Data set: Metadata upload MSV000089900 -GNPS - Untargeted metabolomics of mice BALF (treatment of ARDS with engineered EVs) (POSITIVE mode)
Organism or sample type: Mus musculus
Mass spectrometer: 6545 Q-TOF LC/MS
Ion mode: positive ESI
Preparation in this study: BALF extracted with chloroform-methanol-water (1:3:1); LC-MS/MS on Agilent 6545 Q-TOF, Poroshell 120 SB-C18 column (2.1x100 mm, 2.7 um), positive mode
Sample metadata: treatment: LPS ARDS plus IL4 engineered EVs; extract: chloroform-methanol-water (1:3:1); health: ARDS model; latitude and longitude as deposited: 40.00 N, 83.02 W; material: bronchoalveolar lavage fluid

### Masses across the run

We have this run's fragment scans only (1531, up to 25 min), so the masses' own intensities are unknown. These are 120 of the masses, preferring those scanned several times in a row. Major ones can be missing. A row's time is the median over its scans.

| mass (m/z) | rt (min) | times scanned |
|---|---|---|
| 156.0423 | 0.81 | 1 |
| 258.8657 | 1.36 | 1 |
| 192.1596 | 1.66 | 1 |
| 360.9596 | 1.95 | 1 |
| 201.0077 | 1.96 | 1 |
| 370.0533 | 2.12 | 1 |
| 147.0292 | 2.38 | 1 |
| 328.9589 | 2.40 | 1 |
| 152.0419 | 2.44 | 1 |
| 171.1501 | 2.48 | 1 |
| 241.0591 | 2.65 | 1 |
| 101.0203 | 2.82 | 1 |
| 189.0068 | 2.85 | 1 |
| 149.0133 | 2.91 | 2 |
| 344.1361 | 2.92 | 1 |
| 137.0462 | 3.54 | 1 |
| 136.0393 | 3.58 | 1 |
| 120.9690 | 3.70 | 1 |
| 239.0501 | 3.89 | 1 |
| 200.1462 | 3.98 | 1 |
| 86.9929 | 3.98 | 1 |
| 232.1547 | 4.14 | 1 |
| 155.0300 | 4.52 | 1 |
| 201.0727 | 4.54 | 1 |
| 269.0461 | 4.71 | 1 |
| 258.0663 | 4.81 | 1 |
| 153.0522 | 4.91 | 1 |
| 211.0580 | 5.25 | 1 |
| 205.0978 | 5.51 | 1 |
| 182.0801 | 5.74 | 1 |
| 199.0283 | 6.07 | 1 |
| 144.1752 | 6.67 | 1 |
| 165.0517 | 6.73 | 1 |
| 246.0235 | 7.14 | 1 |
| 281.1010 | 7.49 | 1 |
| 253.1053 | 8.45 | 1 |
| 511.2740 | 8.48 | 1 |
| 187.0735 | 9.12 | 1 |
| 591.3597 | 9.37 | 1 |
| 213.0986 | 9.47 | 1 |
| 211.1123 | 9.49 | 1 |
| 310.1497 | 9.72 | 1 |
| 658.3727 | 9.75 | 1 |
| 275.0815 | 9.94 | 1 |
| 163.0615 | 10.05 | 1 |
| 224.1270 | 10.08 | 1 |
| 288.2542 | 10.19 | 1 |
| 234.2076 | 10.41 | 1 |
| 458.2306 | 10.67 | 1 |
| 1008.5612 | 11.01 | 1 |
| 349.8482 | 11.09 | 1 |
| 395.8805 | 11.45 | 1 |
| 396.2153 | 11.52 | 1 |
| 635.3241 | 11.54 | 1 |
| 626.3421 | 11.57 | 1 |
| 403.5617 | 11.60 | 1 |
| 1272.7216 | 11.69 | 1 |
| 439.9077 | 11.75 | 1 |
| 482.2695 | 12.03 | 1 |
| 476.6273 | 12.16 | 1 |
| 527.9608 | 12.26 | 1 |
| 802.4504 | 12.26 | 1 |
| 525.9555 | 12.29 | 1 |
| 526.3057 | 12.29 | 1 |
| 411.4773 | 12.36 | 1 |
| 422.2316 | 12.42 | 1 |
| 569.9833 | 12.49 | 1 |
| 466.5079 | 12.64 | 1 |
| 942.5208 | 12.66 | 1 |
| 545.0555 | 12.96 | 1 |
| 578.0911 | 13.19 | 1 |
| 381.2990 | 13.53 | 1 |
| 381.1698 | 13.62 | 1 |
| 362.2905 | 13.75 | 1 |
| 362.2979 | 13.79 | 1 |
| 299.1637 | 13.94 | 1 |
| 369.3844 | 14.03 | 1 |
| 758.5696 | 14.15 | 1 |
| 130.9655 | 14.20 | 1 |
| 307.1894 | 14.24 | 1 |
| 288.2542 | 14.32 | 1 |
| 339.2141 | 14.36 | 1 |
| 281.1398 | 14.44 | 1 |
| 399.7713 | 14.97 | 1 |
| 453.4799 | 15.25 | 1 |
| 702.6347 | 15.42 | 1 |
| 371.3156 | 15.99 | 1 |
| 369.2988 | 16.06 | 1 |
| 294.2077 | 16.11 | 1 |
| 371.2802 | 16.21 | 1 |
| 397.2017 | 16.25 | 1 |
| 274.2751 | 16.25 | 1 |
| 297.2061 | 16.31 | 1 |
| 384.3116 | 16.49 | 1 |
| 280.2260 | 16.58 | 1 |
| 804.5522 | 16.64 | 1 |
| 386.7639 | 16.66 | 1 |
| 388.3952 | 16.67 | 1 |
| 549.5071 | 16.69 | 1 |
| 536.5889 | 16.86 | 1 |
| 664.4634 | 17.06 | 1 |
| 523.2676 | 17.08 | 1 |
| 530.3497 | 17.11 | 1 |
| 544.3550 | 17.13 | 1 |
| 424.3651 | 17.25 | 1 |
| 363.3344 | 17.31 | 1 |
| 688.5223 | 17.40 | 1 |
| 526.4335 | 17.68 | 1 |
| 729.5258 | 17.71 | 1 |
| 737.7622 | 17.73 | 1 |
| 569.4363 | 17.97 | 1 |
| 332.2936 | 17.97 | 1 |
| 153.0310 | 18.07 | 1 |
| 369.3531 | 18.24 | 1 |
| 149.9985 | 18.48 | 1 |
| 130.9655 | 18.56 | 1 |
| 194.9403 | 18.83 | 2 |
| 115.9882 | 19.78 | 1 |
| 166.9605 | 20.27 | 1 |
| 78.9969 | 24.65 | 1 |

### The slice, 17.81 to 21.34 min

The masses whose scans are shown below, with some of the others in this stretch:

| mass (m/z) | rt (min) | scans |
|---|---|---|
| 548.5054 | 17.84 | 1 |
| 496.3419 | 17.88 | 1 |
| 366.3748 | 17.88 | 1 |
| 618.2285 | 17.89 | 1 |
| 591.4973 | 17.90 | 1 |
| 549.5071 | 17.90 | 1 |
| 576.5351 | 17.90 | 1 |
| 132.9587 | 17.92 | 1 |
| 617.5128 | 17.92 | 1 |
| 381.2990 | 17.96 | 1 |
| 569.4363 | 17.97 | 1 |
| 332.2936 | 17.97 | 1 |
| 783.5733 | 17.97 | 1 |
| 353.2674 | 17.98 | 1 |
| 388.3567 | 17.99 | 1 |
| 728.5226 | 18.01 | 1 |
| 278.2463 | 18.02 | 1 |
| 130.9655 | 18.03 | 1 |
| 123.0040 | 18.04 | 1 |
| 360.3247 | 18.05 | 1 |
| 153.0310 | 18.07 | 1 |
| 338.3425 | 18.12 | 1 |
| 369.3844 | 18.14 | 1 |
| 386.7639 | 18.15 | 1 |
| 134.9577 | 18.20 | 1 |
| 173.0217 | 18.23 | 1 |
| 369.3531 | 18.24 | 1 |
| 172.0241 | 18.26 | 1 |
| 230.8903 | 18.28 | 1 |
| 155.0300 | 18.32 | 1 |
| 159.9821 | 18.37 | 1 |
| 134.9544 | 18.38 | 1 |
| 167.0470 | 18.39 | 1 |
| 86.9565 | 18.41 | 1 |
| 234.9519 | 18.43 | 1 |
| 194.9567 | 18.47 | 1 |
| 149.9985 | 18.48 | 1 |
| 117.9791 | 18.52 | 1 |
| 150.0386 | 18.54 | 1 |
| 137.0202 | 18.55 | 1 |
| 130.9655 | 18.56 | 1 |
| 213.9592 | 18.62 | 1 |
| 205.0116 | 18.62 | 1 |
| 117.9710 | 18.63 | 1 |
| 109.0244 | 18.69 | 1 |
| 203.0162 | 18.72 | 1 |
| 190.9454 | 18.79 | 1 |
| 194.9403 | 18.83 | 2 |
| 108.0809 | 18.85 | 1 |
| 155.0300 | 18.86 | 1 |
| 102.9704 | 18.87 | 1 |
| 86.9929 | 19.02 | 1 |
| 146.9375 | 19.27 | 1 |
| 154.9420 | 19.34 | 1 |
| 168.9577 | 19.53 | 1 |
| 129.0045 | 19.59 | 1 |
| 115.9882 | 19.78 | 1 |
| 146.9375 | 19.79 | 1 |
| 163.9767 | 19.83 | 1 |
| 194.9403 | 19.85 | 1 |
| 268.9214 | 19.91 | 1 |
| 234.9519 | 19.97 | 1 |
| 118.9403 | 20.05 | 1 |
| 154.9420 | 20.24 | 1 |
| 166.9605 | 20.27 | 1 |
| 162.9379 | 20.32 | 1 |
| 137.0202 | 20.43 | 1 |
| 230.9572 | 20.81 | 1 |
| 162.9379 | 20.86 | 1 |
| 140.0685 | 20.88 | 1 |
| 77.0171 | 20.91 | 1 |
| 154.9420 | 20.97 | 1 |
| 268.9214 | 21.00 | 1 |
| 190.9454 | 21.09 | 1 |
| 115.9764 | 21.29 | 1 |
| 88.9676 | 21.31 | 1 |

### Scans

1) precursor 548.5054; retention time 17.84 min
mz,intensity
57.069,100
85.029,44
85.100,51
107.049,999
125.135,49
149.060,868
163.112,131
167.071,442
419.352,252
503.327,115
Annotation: [M+NH4]+ of C35H62O3; probably Irganox 1076, CCCCCCCCCCCCCCCCCCOC(=O)CCc1cc(C(C)(C)C)c(O)c(C(C)(C)C)c1 or a near isomer. Estimated probability 0.80. Likely class: Fatty Acyls.
Annotated peaks: 57.069 = C4H9+; 85.029 = C4H5O2+; 85.100 = C6H13+; 107.049 = C7H7O+; 149.060 = C9H9O2+; 163.112 = C11H15O+; 167.071 = C9H11O3+; 419.352 = C27H47O3+

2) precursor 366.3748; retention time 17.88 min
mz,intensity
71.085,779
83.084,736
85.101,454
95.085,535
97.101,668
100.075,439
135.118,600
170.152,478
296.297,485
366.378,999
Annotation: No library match. No formula scored well.

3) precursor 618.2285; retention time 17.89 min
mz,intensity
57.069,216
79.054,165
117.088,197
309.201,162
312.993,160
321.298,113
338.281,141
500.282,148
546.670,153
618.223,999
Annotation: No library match. No formula scored well.

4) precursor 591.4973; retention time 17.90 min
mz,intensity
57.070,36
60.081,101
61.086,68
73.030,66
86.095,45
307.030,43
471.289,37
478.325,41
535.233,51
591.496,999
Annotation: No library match. No formula scored well.

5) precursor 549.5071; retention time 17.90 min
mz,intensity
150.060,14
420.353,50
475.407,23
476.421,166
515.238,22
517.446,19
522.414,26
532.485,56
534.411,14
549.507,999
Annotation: [M+NH4]+ of C35H62O3; a weak lead is Irganox 1076, CCCCCCCCCCCCCCCCCCOC(=O)CCc1cc(C(C)(C)C)c(O)c(C(C)(C)C)c1 or something close to it. The selected precursor is its M+1 isotope peak. Estimated probability 0.64.

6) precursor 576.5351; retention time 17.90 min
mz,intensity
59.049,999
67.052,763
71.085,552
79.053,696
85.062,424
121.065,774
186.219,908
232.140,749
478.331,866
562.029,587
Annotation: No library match. No formula scored well.

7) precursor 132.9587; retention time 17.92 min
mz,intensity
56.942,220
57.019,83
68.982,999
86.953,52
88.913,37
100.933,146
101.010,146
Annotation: Reads as inorganic or metal-containing ion. Estimated probability 0.80.

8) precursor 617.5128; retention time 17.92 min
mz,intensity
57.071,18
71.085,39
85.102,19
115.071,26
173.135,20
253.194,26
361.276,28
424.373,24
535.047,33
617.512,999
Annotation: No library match. No formula scored well.

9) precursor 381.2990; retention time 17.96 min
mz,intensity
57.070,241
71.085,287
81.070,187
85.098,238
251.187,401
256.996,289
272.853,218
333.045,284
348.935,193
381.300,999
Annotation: Best ion formula, uncertain: C21H42NaO4+. This spectrum alone may not be enough to confirm it. Some main peaks are unassigned, so the spectrum may be mixed.

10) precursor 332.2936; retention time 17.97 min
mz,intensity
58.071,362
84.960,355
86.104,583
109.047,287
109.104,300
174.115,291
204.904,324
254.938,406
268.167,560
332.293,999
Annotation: Ion formula C20H39NNaO+; adduct and structure open. This ion alone may not settle the call. Some main peaks are unassigned, so the spectrum may be mixed.

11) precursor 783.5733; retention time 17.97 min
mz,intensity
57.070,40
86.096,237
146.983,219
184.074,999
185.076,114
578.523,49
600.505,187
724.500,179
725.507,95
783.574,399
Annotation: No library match. No formula scored well. Losses from the precursor: C3H9N to 724.500.

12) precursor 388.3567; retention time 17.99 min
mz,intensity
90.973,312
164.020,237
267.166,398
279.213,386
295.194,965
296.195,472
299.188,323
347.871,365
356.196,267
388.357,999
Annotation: Best ion formula, uncertain: C24H47NNaO+. This ion alone may not settle the call. Some main peaks are unassigned, so the spectrum may be mixed.

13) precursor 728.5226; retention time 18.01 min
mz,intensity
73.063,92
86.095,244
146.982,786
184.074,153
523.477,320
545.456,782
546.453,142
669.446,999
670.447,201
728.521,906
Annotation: Likely formula C38H76NO8P ([M+Na]+, ion C38H76NNaO8P+). Estimated probability 0.73.
Annotated peaks: 86.095 = C5H12N+; 146.982 = C2H5NaO4P+; 523.477 = C36H61NO+•; 669.446 = C35H67NaO8P+ (loss of C3H9N); 728.521 = C38H76NNaO8P+ (precursor)

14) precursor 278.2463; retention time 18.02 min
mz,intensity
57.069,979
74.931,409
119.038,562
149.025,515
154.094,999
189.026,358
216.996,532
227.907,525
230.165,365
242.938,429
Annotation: Best ion formula, uncertain: C16H33NNaO+. This ion alone may not settle the call. Some main peaks are unassigned, so the spectrum may be mixed.

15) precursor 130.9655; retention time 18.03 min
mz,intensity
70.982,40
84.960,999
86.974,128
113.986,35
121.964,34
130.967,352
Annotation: Reads as inorganic or metal-containing ion. A better scan would help confirm this. Estimated probability 0.76.

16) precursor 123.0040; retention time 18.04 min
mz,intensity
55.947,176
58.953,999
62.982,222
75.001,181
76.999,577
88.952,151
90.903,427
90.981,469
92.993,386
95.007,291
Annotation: Reads as inorganic or metal-containing ion. A better scan would help confirm this. Estimated probability 0.74.

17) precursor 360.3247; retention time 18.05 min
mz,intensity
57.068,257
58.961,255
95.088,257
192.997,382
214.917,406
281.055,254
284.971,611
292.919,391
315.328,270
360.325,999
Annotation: Best ion formula, uncertain: C22H43NNaO+. This ion alone may not settle the call. Some main peaks are unassigned, so the spectrum may be mixed.

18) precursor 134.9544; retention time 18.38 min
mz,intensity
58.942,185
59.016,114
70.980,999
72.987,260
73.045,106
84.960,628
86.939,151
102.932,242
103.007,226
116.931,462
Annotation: Reads as inorganic or metal-containing ion. Estimated probability 0.80.

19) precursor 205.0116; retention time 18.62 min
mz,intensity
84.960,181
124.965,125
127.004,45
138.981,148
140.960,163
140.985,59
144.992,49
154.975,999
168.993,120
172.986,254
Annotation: Reads as inorganic or metal-containing ion. Estimated probability 0.80.

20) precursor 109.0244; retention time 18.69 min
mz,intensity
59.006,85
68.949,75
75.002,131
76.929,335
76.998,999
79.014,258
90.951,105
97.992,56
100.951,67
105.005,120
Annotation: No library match. No formula scored well. Losses from the precursor: CH2O to 79.014, CH4O to 76.998.

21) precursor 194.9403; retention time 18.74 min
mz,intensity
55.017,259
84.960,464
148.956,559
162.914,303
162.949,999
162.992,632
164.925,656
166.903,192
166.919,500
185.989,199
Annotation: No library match. No formula scored well. Losses from the precursor: CH4O to 162.914.

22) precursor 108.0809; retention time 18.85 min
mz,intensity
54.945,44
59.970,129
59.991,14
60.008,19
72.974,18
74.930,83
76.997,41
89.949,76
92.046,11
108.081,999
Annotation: Best ion formula, uncertain: C7H10N+.

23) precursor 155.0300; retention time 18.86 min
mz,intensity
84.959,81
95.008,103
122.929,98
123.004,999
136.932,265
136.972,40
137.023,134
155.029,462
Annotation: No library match. No formula scored well. Losses from the precursor: CH4O to 123.004, C2H4O2 to 95.008.

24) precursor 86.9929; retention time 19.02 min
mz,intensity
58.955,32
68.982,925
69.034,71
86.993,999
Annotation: Reads as inorganic or metal-containing ion. Estimated probability 0.80.

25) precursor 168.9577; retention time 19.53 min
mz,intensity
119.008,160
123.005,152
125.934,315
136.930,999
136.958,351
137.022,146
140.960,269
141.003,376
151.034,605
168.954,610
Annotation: Reads as inorganic or metal-containing ion. A better scan would help confirm this. Estimated probability 0.78.

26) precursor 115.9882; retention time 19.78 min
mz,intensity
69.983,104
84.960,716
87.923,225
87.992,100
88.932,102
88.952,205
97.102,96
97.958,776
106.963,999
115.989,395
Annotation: Reads as inorganic or metal-containing ion. Estimated probability 0.80.

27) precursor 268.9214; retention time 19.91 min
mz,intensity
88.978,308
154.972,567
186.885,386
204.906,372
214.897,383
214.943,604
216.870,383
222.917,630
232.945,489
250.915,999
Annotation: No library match. No formula scored well. Losses from the precursor: HCl to 232.945, CH2O2 to 222.917, CH2O2 + H2O to 204.906.

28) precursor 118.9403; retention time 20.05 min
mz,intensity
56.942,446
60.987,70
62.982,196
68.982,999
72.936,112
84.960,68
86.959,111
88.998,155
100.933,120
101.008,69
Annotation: Reads as inorganic or metal-containing ion. Estimated probability 0.80.

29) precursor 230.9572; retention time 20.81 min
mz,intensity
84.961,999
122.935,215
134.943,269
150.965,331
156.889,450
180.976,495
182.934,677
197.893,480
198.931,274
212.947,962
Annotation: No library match. No formula scored well. Losses from the precursor: H2O to 212.947, CH4O to 198.931.

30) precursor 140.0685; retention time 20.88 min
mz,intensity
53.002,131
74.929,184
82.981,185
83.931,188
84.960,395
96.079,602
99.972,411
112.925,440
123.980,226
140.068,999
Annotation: Best ion formula, uncertain: C5H11NNaO2+. A better scan would help confirm this. Some main peaks are unassigned, so the spectrum may be mixed.

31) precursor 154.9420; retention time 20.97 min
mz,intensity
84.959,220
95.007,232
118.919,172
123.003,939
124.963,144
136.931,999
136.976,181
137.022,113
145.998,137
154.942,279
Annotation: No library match. No formula scored well. Losses from the precursor: H2O to 136.931, 2 H2O to 118.919.

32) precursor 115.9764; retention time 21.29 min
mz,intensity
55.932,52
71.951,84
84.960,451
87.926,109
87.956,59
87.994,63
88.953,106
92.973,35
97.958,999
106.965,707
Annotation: Reads as inorganic or metal-containing ion. Estimated probability 0.80.

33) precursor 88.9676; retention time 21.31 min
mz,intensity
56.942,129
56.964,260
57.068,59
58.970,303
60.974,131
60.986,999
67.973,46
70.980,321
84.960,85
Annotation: Reads as inorganic or metal-containing ion. Estimated probability 0.80.

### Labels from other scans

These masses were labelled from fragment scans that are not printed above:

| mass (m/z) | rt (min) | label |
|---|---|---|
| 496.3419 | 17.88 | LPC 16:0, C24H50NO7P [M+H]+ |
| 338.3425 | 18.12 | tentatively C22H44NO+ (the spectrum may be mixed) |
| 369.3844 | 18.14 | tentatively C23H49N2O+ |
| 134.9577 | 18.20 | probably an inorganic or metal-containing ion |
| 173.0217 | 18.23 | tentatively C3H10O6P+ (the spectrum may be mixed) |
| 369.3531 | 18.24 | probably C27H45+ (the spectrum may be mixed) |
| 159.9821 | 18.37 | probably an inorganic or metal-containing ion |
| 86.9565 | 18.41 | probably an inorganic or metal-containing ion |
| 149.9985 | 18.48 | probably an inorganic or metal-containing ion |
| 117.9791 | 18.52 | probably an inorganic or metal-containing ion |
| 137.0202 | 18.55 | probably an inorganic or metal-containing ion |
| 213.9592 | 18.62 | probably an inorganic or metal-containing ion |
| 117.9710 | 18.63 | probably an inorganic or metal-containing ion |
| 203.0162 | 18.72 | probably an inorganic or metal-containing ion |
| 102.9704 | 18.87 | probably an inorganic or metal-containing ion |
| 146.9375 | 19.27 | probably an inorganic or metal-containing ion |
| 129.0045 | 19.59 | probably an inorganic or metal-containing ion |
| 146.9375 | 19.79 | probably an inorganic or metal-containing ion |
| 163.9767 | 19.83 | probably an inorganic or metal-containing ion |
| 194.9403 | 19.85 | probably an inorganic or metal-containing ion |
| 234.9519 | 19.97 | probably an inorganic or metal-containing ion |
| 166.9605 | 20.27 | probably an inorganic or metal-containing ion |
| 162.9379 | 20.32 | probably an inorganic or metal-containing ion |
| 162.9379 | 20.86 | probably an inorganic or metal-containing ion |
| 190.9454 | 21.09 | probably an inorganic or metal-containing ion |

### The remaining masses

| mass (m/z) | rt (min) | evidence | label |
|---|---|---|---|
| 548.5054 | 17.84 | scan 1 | likely Irganox 1076 or an isomer, C35H62O3 [M+NH4]+, usually a lab contaminant |
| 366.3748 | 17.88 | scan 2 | unlabelled |
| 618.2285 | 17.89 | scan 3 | unlabelled |
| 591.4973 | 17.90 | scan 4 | unlabelled |
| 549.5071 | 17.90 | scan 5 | perhaps an isotope peak of C35H66NO3+ |
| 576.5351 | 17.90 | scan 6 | unlabelled |
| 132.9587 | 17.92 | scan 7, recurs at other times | probably an inorganic or metal-containing ion (perhaps background, or a peak's tail) |
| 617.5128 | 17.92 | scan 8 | unlabelled |
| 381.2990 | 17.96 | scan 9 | tentatively C21H42NaO4+ (the spectrum may be mixed) |
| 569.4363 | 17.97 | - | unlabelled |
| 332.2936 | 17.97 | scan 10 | probably C20H39NNaO+ (the spectrum may be mixed) |
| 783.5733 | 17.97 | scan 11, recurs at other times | unlabelled (perhaps background, or a peak's tail) |
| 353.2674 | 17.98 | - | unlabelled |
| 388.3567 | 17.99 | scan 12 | tentatively C24H47NNaO+ (the spectrum may be mixed) |
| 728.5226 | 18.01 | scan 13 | probably C38H76NO8P [M+Na]+ |
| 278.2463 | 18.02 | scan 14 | tentatively C16H33NNaO+ (the spectrum may be mixed) |
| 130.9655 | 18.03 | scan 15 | probably an inorganic or metal-containing ion |
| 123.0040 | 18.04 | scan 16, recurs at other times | probably an inorganic or metal-containing ion (perhaps background, or a peak's tail) |
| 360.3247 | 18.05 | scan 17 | tentatively C22H43NNaO+ (the spectrum may be mixed) |
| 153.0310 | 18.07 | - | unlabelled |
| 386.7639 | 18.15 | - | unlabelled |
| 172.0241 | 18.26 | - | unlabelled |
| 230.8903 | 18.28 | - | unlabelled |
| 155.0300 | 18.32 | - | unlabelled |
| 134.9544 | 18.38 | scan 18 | probably an inorganic or metal-containing ion |
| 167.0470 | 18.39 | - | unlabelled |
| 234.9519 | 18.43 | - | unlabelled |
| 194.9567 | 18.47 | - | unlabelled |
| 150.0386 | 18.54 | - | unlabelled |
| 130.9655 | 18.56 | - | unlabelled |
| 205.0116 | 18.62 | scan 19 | probably an inorganic or metal-containing ion |
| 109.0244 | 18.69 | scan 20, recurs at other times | unlabelled (perhaps background, or a peak's tail) |
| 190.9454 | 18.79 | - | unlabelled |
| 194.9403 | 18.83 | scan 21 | unlabelled |
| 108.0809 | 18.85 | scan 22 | tentatively C7H10N+ |
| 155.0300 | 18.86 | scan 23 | unlabelled |
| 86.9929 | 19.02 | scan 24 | probably an inorganic or metal-containing ion |
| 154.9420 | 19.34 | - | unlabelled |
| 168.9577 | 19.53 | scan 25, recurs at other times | probably an inorganic or metal-containing ion (perhaps background, or a peak's tail) |
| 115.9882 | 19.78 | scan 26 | probably an inorganic or metal-containing ion |
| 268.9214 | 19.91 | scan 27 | unlabelled |
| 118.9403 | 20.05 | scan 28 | probably an inorganic or metal-containing ion |
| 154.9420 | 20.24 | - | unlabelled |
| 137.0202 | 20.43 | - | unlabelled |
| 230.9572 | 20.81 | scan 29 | unlabelled |
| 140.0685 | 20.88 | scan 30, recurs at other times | tentatively C5H11NNaO2+ (the spectrum may be mixed) (perhaps background, or a peak's tail) |
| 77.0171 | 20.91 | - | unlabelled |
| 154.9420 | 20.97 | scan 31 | unlabelled |
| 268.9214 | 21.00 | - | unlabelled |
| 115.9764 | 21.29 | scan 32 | probably an inorganic or metal-containing ion |
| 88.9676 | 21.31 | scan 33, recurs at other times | probably an inorganic or metal-containing ion (perhaps background, or a peak's tail) |